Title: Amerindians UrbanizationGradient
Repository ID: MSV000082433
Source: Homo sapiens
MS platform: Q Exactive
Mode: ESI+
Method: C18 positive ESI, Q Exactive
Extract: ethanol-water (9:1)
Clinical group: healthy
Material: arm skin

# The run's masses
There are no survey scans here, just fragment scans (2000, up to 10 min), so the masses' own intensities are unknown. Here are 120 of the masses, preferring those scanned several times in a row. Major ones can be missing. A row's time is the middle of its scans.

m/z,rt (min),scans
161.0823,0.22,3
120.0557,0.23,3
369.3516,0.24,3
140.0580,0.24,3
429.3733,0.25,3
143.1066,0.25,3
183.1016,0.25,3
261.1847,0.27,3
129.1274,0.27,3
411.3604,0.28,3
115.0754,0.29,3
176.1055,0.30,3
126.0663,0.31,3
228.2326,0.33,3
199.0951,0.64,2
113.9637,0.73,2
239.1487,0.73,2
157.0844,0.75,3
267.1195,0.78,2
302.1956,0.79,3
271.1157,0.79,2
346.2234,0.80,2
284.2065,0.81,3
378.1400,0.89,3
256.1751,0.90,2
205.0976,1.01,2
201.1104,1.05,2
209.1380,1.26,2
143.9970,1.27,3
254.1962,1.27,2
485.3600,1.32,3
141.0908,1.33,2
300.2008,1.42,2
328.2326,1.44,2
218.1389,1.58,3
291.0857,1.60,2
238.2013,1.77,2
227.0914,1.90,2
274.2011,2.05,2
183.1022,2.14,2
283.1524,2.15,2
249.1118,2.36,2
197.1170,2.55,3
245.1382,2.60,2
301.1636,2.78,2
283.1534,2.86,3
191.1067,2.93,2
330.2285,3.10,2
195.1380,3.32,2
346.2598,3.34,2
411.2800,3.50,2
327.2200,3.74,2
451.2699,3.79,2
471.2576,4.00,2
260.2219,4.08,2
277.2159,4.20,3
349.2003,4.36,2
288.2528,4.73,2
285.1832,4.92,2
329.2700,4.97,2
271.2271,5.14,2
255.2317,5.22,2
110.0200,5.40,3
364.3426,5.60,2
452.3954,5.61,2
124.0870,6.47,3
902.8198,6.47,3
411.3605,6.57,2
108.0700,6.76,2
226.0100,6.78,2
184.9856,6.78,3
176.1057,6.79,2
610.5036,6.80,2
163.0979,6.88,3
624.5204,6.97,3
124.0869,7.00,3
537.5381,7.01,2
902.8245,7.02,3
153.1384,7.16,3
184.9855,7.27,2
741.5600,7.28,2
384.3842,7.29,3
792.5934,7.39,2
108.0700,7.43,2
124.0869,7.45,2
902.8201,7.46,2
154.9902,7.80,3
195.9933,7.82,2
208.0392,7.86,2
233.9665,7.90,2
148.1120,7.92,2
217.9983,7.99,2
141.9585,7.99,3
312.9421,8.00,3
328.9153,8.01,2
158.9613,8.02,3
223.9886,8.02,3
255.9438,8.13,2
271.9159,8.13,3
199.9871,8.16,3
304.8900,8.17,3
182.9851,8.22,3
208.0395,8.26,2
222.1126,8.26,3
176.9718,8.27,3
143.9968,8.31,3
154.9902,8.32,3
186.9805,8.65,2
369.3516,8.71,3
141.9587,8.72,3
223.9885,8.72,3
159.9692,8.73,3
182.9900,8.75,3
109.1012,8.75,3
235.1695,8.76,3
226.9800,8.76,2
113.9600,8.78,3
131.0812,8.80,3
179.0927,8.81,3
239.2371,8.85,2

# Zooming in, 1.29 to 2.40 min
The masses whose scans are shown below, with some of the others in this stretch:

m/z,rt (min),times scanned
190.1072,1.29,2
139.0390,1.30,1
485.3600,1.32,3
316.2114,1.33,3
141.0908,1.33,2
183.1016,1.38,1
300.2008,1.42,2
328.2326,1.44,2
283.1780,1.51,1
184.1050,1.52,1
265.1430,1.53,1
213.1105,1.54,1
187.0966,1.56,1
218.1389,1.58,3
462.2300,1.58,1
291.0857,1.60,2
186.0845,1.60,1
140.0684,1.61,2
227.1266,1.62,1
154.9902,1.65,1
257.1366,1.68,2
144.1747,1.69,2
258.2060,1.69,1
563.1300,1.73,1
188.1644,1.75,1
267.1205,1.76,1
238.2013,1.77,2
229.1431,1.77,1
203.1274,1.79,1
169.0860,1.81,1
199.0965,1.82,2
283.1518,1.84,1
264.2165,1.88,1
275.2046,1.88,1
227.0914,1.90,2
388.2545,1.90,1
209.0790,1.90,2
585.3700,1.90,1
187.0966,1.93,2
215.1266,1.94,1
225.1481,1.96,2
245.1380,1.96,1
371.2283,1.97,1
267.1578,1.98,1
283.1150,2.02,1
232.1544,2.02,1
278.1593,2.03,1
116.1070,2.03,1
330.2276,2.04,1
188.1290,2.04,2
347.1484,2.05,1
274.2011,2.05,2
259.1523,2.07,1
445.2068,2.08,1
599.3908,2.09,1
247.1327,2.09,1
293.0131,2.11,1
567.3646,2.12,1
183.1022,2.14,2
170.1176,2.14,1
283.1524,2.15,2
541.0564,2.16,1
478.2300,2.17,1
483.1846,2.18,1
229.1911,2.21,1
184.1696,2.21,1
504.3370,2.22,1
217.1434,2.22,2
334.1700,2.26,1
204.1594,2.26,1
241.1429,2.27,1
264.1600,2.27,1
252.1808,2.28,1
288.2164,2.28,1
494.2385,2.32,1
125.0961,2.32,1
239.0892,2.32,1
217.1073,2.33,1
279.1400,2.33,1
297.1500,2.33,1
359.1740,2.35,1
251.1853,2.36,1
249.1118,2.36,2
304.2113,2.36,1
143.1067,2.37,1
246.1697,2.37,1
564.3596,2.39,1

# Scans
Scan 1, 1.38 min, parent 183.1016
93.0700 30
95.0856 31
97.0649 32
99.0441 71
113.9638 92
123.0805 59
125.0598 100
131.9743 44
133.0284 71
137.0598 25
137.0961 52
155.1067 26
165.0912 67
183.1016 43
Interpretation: Likely formula C10H14O3 ([M+H]+, ion C10H15O3+).
Annotated peaks:
  183.1016 = C10H15O3+ (precursor)
  165.0912 = C10H13O2+ (H2O lost)
  155.1067 = C9H15O2+ (CO lost)
  137.0961 = C9H13O+ (CH2O2 lost)
  137.0598 = C8H9O2+ (C2H6O lost)
  125.0598 = C7H9O2+ (C3H6O lost)
  123.0805 = C8H11O+ (C2H4O2 lost)
  99.0441 = C5H7O2+ (C5H8O lost)
  97.0649 = C6H9O+ (C4H6O2 lost)
  95.0856 = C7H11+ (C3H4O3 lost)
  93.0700 = C7H9+ (C3H6O3 lost)

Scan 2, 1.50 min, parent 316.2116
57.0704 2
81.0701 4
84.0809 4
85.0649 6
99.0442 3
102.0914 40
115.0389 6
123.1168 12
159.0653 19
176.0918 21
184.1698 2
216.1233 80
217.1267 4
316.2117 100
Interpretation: Tentatively COC(=O)CCC(=O)OCCN1C(C)(C)CC(O)CC1(C)C (C16H29NO5, [M+H]+).
Annotated peaks:
  316.2117 = C16H30NO5+ (precursor)
  216.1233 = C10H18NO4+
  176.0918 = C7H14NO4+
  159.0653 = C7H11O4+
  123.1168 = C9H15+
  115.0389 = C5H7O3+
  102.0914 = C5H12NO+
  99.0442 = C5H7O2+
  85.0649 = C5H9O+
  84.0809 = C5H10N+
  81.0701 = C6H9+
Possible structures for C16H29NO5 [M+H]+ (probability):
  COC(=O)CCC(=O)OCCN1C(C)(C)CC(O)CC1(C)C 0.65
  C=C(CC(=O)OC)OOCCN1C(C)(C)CC(O)CC1(C)C 0.06
  COC(=O)CCC(=O)OCCN1C(C)(C)CCC(O)C1(C)C 0.03
  not listed 0.26

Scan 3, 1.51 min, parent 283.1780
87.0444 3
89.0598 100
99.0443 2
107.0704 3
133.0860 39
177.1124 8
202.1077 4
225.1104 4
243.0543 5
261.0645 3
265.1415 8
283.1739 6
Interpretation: Low-mass fragments fit 89.0598 C4H9O2+. Possible markers: 89.0598 (polyethylene glycol unit). Candidate ion formulas, none certain: C13H23N4O3+, score 0.08. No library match.

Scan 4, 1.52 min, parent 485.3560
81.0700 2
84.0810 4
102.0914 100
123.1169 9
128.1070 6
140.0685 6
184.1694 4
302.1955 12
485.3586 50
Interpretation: [M+H]+ of C26H48N2O6, probably CC1(C)CC(OC(=O)CCC(=O)OC2CC(C)(C)N(CCO)C(C)(C)C2)CC(C)(C)N1CCO. Class: Piperidines.
Annotated peaks:
  485.3586 = C26H49N2O6+ (precursor)
  302.1955 = C15H28NO5+ (*OC(=O)CCC(=O)OC1CC(C)(C)N(CCO)C(C)(C)C1)
  128.1070 = C7H14NO+
  123.1169 = C9H15+
  102.0914 = C5H12NO+
Possible structures for C26H48N2O6 [M+H]+ (probability):
  CC1(C)CC(OC(=O)CCC(=O)OC2CC(C)(C)N(CCO)C(C)(C)C2)CC(C)(C)N1CCO 0.72
  CCON1C(C)(C)CC(OC(=O)CCC(=O)OC2CC(C)(C)N(OCC)C(C)(C)C2)CC1(C)C 0.04
  not listed 0.24

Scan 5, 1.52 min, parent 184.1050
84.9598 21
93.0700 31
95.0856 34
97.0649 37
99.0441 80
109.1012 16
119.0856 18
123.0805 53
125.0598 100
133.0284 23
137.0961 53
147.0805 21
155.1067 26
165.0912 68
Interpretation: Likely formula C10H14O3 ([M+H]+, ion C10H15O3+). What was isolated is the M+1 isotope of that ion.

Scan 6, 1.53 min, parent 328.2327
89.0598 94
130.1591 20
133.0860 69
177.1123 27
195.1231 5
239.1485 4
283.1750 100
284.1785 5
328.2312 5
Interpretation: Tentative composition C14H34NO7+. Class: Organooxygen compounds.
Annotated peaks:
  328.2312 = C14H34NO7+ (precursor)
  283.1750 = C12H27O7+ (C2H7N lost)
  195.1231 = C8H19O5+
  177.1123 = C8H17O4+
  133.0860 = C6H13O3+
  89.0598 = C4H9O2+

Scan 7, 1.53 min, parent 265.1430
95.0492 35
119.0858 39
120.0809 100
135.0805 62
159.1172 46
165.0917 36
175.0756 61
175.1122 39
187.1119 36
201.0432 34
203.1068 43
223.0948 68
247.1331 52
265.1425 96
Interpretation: Losses from the precursor: H2O to 247.1331, C6H10O4 to 119.0858. Low-mass fragments fit 159.1172 C12H15+, 120.0809 C8H10N+, 119.0858 C9H11+. Possible markers: 120.0809 (phenylalanine immonium). No formula scored well. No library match.

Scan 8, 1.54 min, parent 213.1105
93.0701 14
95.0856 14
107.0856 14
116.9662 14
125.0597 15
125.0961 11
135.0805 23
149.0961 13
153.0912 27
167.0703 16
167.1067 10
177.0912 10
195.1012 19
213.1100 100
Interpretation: Tentative composition C9H18NaO4+. The call may need more than this one scan.
Annotated peaks:
  213.1100 = C9H18NaO4+ (precursor)
  153.0912 = C9H13O2+
  135.0805 = C9H11O+
  125.0961 = C8H13O+
  125.0597 = C7H9O2+
  107.0856 = C8H11+
  95.0856 = C7H11+
  93.0701 = C7H9+

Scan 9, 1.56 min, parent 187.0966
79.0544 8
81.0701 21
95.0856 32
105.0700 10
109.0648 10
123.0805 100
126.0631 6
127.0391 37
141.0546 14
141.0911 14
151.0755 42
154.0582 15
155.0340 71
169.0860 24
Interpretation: Likely formula C9H14O4 ([M+H]+, ion C9H15O4+).
Annotated peaks:
  169.0860 = C9H13O3+ (H2O lost)
  151.0755 = C9H11O2+ (2 H2O lost)
  141.0911 = C8H13O2+ (CH2O2 lost)
  141.0546 = C7H9O3+ (C2H6O lost)
  127.0391 = C6H7O3+ (C3H8O lost)
  123.0805 = C8H11O+ (CH2O2 + H2O lost)
  109.0648 = C7H9O+ (C2H6O3 lost)
  105.0700 = C8H9+
  95.0856 = C7H11+ (C2H4O4 lost)
  81.0701 = C6H9+
  79.0544 = C6H7+

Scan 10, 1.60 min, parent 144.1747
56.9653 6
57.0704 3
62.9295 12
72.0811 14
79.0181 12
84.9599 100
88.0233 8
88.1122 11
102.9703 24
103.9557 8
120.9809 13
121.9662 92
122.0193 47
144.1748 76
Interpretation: Tentative composition C9H22N+. The call may need more than this one scan. Some main peaks are unassigned, so the spectrum may be mixed.

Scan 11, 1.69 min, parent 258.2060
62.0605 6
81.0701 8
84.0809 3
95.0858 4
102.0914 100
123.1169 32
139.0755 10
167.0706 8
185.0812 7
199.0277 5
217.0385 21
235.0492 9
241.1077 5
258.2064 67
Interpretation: Tentative composition C14H28NO3+.
Annotated peaks:
  258.2064 = C14H28NO3+ (precursor)
  139.0755 = C8H11O2+
  123.1169 = C9H15+
  102.0914 = C5H12NO+
  81.0701 = C6H9+
  62.0605 = C2H8NO+

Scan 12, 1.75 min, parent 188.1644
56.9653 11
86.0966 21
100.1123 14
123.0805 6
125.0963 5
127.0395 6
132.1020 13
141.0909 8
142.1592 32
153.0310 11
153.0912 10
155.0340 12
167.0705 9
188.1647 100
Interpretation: [M+H]+ of C10H21NO2; a weak lead is 2-(dibutylamino)acetic acid, CCCCN(CCCC)CC(=O)O or something close to it. Class: Carboxylic acids and derivatives.
Annotated peaks:
  188.1647 = C10H22NO2+ (precursor)
  142.1592 = C9H20N+ (CH2O2 lost)
  132.1020 = C6H14NO2+ (C4H8 lost)
  125.0963 = C8H13O+
  100.1123 = C6H14N+ (C4H8O2 lost)
  86.0966 = C5H12N+
Possible structures for C10H21NO2 [M+H]+ (probability):
  2-(dibutylamino)acetic acid, CCCCN(CCCC)CC(=O)O 0.37
  N-butyl-N-(2-oxoethyl)butan-1-amine oxide, CCCC[N+]([O-])(CC=O)CCCC 0.03
  not listed 0.60

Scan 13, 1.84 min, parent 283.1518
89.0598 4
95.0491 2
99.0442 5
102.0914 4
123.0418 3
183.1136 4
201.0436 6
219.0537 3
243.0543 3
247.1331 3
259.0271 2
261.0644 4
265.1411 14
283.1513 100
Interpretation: Tentative composition C13H24NaO5+.
Annotated peaks:
  283.1513 = C13H24NaO5+ (precursor)
  265.1411 = C13H22NaO4+ (H2O lost)
  123.0418 = C5H8NaO2+
  99.0442 = C5H7O2+
  95.0491 = C6H7O+
  89.0598 = C4H9O2+

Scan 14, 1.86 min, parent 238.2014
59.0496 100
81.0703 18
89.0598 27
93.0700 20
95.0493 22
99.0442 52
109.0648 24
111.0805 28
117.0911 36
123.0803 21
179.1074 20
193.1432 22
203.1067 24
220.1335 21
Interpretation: Likely formula C11H24O4 ([M+NH4]+, ion C11H28NO4+). Class: Organooxygen compounds. This scan alone may not settle the call.
Annotated peaks:
  193.1432 = C9H21O4+ (C2H7N lost)
  123.0803 = C8H11O+
  117.0911 = C6H13O2+
  111.0805 = C7H11O+
  109.0648 = C7H9O+
  99.0442 = C5H7O2+
  95.0493 = C6H7O+
  93.0700 = C7H9+
  89.0598 = C4H9O2+
  81.0703 = C6H9+
  59.0496 = C3H7O+

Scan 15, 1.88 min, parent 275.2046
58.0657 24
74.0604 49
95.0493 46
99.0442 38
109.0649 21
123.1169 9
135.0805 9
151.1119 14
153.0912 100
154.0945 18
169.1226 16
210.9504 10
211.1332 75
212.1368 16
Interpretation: Low-mass fragments fit 74.0604 C3H8NO+, 58.0657 C3H8N+. No formula scored well. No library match.

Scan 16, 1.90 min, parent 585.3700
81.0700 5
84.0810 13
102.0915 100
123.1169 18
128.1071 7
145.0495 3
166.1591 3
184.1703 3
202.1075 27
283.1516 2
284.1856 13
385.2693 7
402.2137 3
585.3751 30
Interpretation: Tentative composition C30H53N2O9+.
Annotated peaks:
  585.3751 = C30H53N2O9+ (precursor)
  385.2693 = C20H37N2O5+
  284.1856 = C15H26NO4+
  202.1075 = C9H16NO4+
  128.1071 = C7H14NO+
  123.1169 = C9H15+
  102.0915 = C5H12NO+
  84.0810 = C5H10N+
  81.0700 = C6H9+
Possible structures for C30H52N2O9 [M+H]+ (probability):
  CC1(C)CC(OC(=O)CCC(=O)OC2CC(C)(C)N(CCOC(=O)CCC(=O)O)C(C)(C)C2)CC(C)(C)N1CCO (in silico) 0.10
  not listed 0.90

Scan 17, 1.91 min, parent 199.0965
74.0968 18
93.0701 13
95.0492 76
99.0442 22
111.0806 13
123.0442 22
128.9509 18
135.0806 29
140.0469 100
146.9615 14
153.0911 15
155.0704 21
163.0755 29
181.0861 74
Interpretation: Ion formula C10H15O4+; adduct and structure open. This scan alone may not settle the call.
Annotated peaks:
  181.0861 = C10H13O3+ (H2O lost)
  163.0755 = C10H11O2+ (2 H2O lost)
  155.0704 = C8H11O3+ (C2H4O lost)
  153.0911 = C9H13O2+ (CH2O2 lost)
  140.0469 = C7H8O3+•
  135.0806 = C9H11O+ (CH2O2 + H2O lost)
  123.0442 = C7H7O2+ (C3H8O2 lost)
  111.0806 = C7H11O+ (C3H4O3 lost)
  99.0442 = C5H7O2+
  95.0492 = C6H7O+
  93.0701 = C7H9+

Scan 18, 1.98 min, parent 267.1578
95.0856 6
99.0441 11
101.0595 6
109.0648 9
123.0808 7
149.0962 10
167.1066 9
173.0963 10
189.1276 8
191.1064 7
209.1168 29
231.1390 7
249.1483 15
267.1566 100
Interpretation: Losses from the precursor: H2O to 249.1483. Candidate ion formulas, none certain: C15H23O4+, score 0.86. Under C15H23O4+: peaks explained: 249.1483 C15H21O3+, 231.1390 C15H19O2+, 209.1168 C12H17O3+, 191.1064 C12H15O2+, 189.1276 C13H17O+, 173.0963 C12H13O+, 167.1066 C10H15O2+, 149.0962 C10H13O+, 123.0808 C8H11O+, 109.0648 C7H9O+, 101.0595 C5H9O2+, 99.0441 C5H7O2+, 95.0856 C7H11+. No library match.

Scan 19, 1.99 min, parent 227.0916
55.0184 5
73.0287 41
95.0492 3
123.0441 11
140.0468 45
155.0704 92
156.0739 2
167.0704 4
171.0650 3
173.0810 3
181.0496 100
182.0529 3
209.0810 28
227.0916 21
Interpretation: [M+H]+ of C11H14O5, probably COc1cc(C(=O)CCO)cc(OC)c1O. Class: Organooxygen compounds.
Annotated peaks:
  227.0916 = C11H15O5+ (precursor)
  209.0810 = C11H13O4+ (H2O lost)
  181.0496 = C9H9O4+ (C2H6O lost)
  155.0704 = C8H11O3+ (*c1cc(OC)c(O)c(OC)c1)
  140.0468 = C7H8O3+•
  123.0441 = C7H7O2+
  73.0287 = C3H5O2+
  55.0184 = C3H3O+
Possible structures for C11H14O5 [M+H]+ (probability):
  COc1cc(C(=O)CCO)cc(OC)c1O 0.73
  not listed 0.27

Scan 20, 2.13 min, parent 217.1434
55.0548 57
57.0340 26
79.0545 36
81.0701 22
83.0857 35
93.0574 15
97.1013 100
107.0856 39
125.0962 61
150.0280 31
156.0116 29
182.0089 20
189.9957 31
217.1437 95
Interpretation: Tentatively the lipid MG 8:0;O (C11H22O5, [M+H-H2O]+).
Annotated peaks:
  217.1437 = C11H21O4+ (precursor)
  125.0962 = C8H13O+ (C3H8O3 lost)
  107.0856 = C8H11+
  97.1013 = C7H13+
  83.0857 = C6H11+
  81.0701 = C6H9+
  79.0545 = C6H7+
  57.0340 = C3H5O+
  55.0548 = C4H7+

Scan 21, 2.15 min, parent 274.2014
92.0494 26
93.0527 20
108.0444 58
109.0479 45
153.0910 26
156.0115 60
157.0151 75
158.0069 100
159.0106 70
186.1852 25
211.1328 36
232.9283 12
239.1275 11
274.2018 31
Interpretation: Tentative composition C14H28NO4+. This scan alone may not settle the call. Some main peaks are unassigned, so the spectrum may be mixed.

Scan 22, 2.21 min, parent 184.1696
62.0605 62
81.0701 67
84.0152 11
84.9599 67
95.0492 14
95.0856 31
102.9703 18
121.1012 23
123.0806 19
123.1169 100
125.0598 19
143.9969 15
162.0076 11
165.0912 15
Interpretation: Tentative composition C11H22NO+.
Annotated peaks:
  123.1169 = C9H15+ (C2H7NO lost)
  95.0856 = C7H11+ (C4H11NO lost)
  95.0492 = C6H7O+
  81.0701 = C6H9+
  62.0605 = C2H8NO+

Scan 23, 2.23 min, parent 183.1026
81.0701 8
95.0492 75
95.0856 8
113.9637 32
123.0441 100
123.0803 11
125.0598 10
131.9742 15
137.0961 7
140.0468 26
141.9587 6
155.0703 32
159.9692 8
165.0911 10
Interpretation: Likely formula C10H14O3 ([M+H]+, ion C10H15O3+).
Annotated peaks:
  165.0911 = C10H13O2+ (H2O lost)
  155.0703 = C8H11O3+ (C2H4 lost)
  140.0468 = C7H8O3+•
  137.0961 = C9H13O+ (CH2O2 lost)
  125.0598 = C7H9O2+ (C3H6O lost)
  123.0803 = C8H11O+ (C2H4O2 lost)
  123.0441 = C7H7O2+ (C3H8O lost)
  95.0856 = C7H11+ (C3H4O3 lost)
  95.0492 = C6H7O+ (C4H8O2 lost)
  81.0701 = C6H9+

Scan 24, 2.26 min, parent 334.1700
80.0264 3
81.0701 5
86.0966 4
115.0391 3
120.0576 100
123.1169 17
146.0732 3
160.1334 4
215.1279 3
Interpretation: Low-mass fragments fit 123.1169 C9H15+, 81.0701 C6H9+. No formula scored well. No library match.

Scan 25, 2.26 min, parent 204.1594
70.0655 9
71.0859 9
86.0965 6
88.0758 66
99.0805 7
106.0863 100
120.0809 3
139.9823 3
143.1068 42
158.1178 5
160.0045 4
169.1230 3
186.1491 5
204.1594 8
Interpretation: [M+H]+ of C10H21NO3, probably N,N-bis(2-hydroxyethyl)hexanamide, CCCCCC(=O)N(CCO)CCO. Class: Fatty Acyls.
Annotated peaks:
  204.1594 = C10H22NO3+ (precursor)
  186.1491 = C10H20NO2+ (H2O lost)
  158.1178 = C8H16NO2+ (C2H6O lost)
  143.1068 = C8H15O2+ (C2H7NO lost)
  106.0863 = C4H12NO2+ (*N(CCO)CCO)
  99.0805 = C6H11O+ (*C(=O)CCCCC)
  88.0758 = C4H10NO+
  86.0965 = C5H12N+
  71.0859 = C5H11+ (*CCCCC)
  70.0655 = C4H8N+
Possible structures for C10H21NO3 [M+H]+ (probability):
  N,N-bis(2-hydroxyethyl)hexanamide, CCCCCC(=O)N(CCO)CCO 0.73
  not listed 0.27

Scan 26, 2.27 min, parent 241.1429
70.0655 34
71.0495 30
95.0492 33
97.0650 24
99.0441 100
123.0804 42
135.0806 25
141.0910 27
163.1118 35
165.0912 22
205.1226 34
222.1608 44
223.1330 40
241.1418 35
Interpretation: Losses from the precursor: H2O to 223.1330, 2 H2O to 205.1226. Low-mass fragments fit 71.0495 C4H7O+, 70.0655 C4H8N+. Possible markers: 70.0655 (proline immonium). No formula scored well. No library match.

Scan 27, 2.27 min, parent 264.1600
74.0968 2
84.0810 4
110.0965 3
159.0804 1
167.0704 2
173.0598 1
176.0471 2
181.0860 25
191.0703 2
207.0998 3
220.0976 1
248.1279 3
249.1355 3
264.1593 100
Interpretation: Likely formula C15H21NO3 ([M+H]+, ion C15H22NO3+).
Annotated peaks:
  264.1593 = C15H22NO3+ (precursor)
  249.1355 = C14H19NO3+•
  248.1279 = C14H18NO3+ (CH4 lost)
  220.0976 = C12H14NO3+ (C3H8 lost)
  191.0703 = C11H11O3+ (C4H11N lost)
  181.0860 = C10H13O3+ (C5H9N lost)
  167.0704 = C9H11O3+ (C6H11N lost)
  159.0804 = C11H11O+
  110.0965 = C7H12N+
  84.0810 = C5H10N+
  74.0968 = C4H12N+

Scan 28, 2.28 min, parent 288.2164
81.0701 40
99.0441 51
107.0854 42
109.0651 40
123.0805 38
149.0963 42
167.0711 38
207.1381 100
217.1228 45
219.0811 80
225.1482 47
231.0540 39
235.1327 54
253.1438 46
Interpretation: Likely formula C15H26O4 ([M+NH4]+, ion C15H30NO4+). This scan alone may not settle the call.
Annotated peaks:
  225.1482 = C13H21O3+
  207.1381 = C13H19O2+
  149.0963 = C10H13O+
  123.0805 = C8H11O+
  109.0651 = C7H9O+
  107.0854 = C8H11+
  99.0441 = C5H7O2+
  81.0701 = C6H9+

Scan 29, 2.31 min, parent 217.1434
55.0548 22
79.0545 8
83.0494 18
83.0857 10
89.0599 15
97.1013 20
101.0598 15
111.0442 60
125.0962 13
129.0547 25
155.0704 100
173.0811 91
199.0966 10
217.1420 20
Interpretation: Tentatively the lipid MG 8:1 (C11H20O4, [M+H]+).
Annotated peaks:
  217.1420 = C11H21O4+ (precursor)
  173.0811 = C8H13O4+ (C3H8 lost)
  155.0704 = C8H11O3+
  129.0547 = C6H9O3+ (C5H12O lost)
  125.0962 = C8H13O+ (C3H8O3 lost)
  111.0442 = C6H7O2+
  101.0598 = C5H9O2+
  97.1013 = C7H13+
  89.0599 = C4H9O2+
  83.0857 = C6H11+
  83.0494 = C5H7O+
  79.0545 = C6H7+
  55.0548 = C4H7+

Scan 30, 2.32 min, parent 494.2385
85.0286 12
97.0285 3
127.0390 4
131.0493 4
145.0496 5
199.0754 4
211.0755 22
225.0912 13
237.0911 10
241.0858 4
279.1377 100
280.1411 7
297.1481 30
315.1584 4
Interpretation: Likely formula C25H32O9 ([M+NH4]+, ion C25H36NO9+). Some main peaks are unassigned, so the spectrum may be mixed.

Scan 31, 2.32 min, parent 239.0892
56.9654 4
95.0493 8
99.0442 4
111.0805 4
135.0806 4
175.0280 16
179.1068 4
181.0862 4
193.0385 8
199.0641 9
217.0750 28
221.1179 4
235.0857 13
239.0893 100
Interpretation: Tentative composition C10H16NaO5+. This ion alone may not settle the call.

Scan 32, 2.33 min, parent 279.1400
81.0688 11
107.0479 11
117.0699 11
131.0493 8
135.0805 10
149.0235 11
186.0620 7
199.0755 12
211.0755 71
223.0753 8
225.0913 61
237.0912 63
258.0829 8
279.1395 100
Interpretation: Likely formula C19H18O2 ([M+H]+, ion C19H19O2+).
Annotated peaks:
  279.1395 = C19H19O2+ (precursor)
  237.0912 = C16H13O2+ (C3H6 lost)
  225.0913 = C15H13O2+ (C4H6 lost)
  223.0753 = C15H11O2+ (C4H8 lost)
  211.0755 = C14H11O2+ (C5H8 lost)
  199.0755 = C13H11O2+ (C6H8 lost)
  135.0805 = C9H11O+
  131.0493 = C9H7O+
  117.0699 = C9H9+

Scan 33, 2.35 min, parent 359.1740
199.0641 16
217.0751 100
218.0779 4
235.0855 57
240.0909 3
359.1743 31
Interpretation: Reads as metal adduct ion.

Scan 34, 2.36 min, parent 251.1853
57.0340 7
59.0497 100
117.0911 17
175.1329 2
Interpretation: Tentatively Tetrapropylene glycol, CC(O)COC(C)COC(C)COC(C)CO (C12H26O5, [M+H]+). Class: Organooxygen compounds.
Annotated peaks:
  117.0911 = C6H13O2+
  59.0497 = C3H7O+
  57.0340 = C3H5O+
Possible structures for C12H26O5 [M+H]+ (probability):
  Tetrapropylene glycol, CC(O)COC(C)COC(C)COC(C)CO 0.53
  CC(O)COCC(C)OC(C)COCC(C)O 0.07
  1-[2-[2-(2-hydroxypropoxy)propoxy]propoxy]propan-2-ol, CC(O)COCC(C)OCC(C)OCC(C)O 0.06
  3-[3-[3-(3-hydroxypropoxy)propoxy]propoxy]propan-1-ol, OCCCOCCCOCCCOCCCO 0.04
  not listed 0.30

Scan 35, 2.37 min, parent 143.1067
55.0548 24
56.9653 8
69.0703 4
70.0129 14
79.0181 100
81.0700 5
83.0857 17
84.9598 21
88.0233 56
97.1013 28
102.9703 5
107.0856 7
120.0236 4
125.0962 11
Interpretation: Likely formula C8H14O2 ([M+H]+, ion C8H15O2+). Some main peaks are unassigned, so the spectrum may be mixed.

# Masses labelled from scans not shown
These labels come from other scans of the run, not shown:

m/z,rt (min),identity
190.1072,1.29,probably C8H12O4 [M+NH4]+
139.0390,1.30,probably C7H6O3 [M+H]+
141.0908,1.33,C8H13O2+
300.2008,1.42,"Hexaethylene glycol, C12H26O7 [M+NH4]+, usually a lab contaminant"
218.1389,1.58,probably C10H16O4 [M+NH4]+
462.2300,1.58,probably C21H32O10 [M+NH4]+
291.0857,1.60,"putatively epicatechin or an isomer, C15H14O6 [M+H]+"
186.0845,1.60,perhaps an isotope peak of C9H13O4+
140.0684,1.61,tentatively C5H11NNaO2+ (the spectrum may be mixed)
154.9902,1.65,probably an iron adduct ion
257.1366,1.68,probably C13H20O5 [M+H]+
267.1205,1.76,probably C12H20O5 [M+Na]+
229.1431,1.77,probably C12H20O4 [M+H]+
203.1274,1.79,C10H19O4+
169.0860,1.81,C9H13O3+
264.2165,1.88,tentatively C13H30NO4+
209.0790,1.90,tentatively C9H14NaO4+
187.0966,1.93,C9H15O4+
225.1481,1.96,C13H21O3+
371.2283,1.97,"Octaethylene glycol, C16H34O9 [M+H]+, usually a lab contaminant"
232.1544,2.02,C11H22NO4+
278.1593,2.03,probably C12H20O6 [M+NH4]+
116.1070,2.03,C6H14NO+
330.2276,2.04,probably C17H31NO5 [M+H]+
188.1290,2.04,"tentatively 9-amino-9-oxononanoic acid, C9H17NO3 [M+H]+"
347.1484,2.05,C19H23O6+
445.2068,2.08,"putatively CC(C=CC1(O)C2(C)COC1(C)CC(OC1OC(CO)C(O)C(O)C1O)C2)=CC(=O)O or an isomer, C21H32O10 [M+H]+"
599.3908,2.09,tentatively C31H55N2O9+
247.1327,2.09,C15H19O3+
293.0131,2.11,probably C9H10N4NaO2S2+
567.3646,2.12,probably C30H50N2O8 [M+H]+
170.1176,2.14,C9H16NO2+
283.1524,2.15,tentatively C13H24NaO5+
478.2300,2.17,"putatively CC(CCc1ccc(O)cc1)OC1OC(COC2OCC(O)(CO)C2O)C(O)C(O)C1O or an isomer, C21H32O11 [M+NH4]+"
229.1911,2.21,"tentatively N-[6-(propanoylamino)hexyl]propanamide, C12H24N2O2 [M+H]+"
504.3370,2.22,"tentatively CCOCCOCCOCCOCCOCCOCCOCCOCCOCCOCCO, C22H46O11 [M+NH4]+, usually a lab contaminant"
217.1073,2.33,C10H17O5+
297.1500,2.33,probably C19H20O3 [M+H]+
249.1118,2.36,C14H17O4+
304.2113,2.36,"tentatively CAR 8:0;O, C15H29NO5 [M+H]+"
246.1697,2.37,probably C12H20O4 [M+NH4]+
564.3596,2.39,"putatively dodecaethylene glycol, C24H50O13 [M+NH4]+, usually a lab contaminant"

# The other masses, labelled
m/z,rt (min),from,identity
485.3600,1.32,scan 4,"likely CC1(C)CC(OC(=O)CCC(=O)OC2CC(C)(C)N(CCO)C(C)(C)C2)CC(C)(C)N1CCO, C26H48N2O6 [M+H]+, usually a lab contaminant"
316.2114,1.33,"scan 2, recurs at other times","tentatively COC(=O)CCC(=O)OCCN1C(C)(C)CC(O)CC1(C)C, C16H29NO5 [M+H]+, usually a lab contaminant (perhaps background, or a peak's tail)"
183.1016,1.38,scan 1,probably C10H14O3 [M+H]+
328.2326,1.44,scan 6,tentatively C14H34NO7+
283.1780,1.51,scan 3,unlabelled
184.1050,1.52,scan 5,perhaps an isotope peak of C10H15O3+
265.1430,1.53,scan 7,unlabelled
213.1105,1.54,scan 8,tentatively C9H18NaO4+
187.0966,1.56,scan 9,probably C9H14O4 [M+H]+
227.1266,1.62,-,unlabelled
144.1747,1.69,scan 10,tentatively C9H22N+ (the spectrum may be mixed)
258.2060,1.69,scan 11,tentatively C14H28NO3+
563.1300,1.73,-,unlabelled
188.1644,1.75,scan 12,"tentatively 2-(dibutylamino)acetic acid or an isomer, C10H21NO2 [M+H]+"
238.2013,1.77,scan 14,probably C11H24O4 [M+NH4]+
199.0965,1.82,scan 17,probably C10H15O4+
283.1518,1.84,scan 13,tentatively C13H24NaO5+
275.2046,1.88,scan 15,unlabelled
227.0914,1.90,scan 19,"likely COc1cc(C(=O)CCO)cc(OC)c1O, C11H14O5 [M+H]+"
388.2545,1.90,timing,"probably [M+NH4]+ of the molecule that gives 371.2283 (Octaethylene glycol), usually a lab contaminant"
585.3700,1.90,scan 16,tentatively C30H53N2O9+
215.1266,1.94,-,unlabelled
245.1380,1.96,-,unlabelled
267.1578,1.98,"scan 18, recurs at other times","unlabelled (perhaps background, or a peak's tail)"
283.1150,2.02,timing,probably [M+Na]+ of the molecule that gives 278.1593 (C12H20O6)
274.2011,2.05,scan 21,tentatively C14H28NO4+ (the spectrum may be mixed)
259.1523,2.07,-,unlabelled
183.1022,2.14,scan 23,probably C10H14O3 [M+H]+
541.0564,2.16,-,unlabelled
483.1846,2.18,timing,probably [M+Na]+ of the molecule that gives 478.2300 (C21H32O11)
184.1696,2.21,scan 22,tentatively C11H22NO+
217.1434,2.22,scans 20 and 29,"tentatively MG 8:0;O, C11H22O5 [M+H-H2O]+"
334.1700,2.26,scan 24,unlabelled
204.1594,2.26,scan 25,"likely N,N-bis(2-hydroxyethyl)hexanamide, C10H21NO3 [M+H]+, usually a lab contaminant"
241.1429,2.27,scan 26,unlabelled
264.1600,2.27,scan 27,probably C15H21NO3 [M+H]+
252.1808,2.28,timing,probably [M+NH4]+ of the molecule that gives 217.1434 (tentatively MG 8:0;O)
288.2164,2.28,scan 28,probably C15H26O4 [M+NH4]+
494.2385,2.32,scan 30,probably C25H32O9 [M+NH4]+ (the spectrum may be mixed)
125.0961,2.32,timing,probably [M+H-H2O]+ of the molecule that gives 143.1067 (C8H14O2)
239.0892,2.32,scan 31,tentatively C10H16NaO5+
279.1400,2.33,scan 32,probably C19H18O2 [M+H]+
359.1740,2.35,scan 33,probably a metal adduct ion
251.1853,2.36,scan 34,"tentatively Tetrapropylene glycol, C12H26O5 [M+H]+, usually a lab contaminant"
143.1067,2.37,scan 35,probably C8H14O2 [M+H]+ (the spectrum may be mixed)

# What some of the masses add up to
- At 1.97 min, 2 masses probably come from one molecule, Octaethylene glycol (C16H34O9), usually a lab contaminant: 371.2283 [M+H]+ and 388.2545 [M+NH4]+.
- At 2.03 min, 2 masses probably come from one molecule, C12H20O6: 278.1593 [M+NH4]+ and 283.1150 [M+Na]+.
- At 2.17 min, 2 masses probably come from one molecule, putatively CC(CCc1ccc(O)cc1)OC1OC(COC2OCC(O)(CO)C2O)C(O)C(O)C1O or an isomer (C21H32O11): 478.2300 [M+NH4]+ and 483.1846 [M+Na]+.
- At 2.22 min, 2 masses probably come from one molecule, tentatively MG 8:0;O (C11H22O5): 217.1434 [M+H-H2O]+ and 252.1808 [M+NH4]+.
- At 2.37 min, 2 masses probably come from one molecule, C8H14O2: 143.1067 [M+H]+ and 125.0961 [M+H-H2O]+.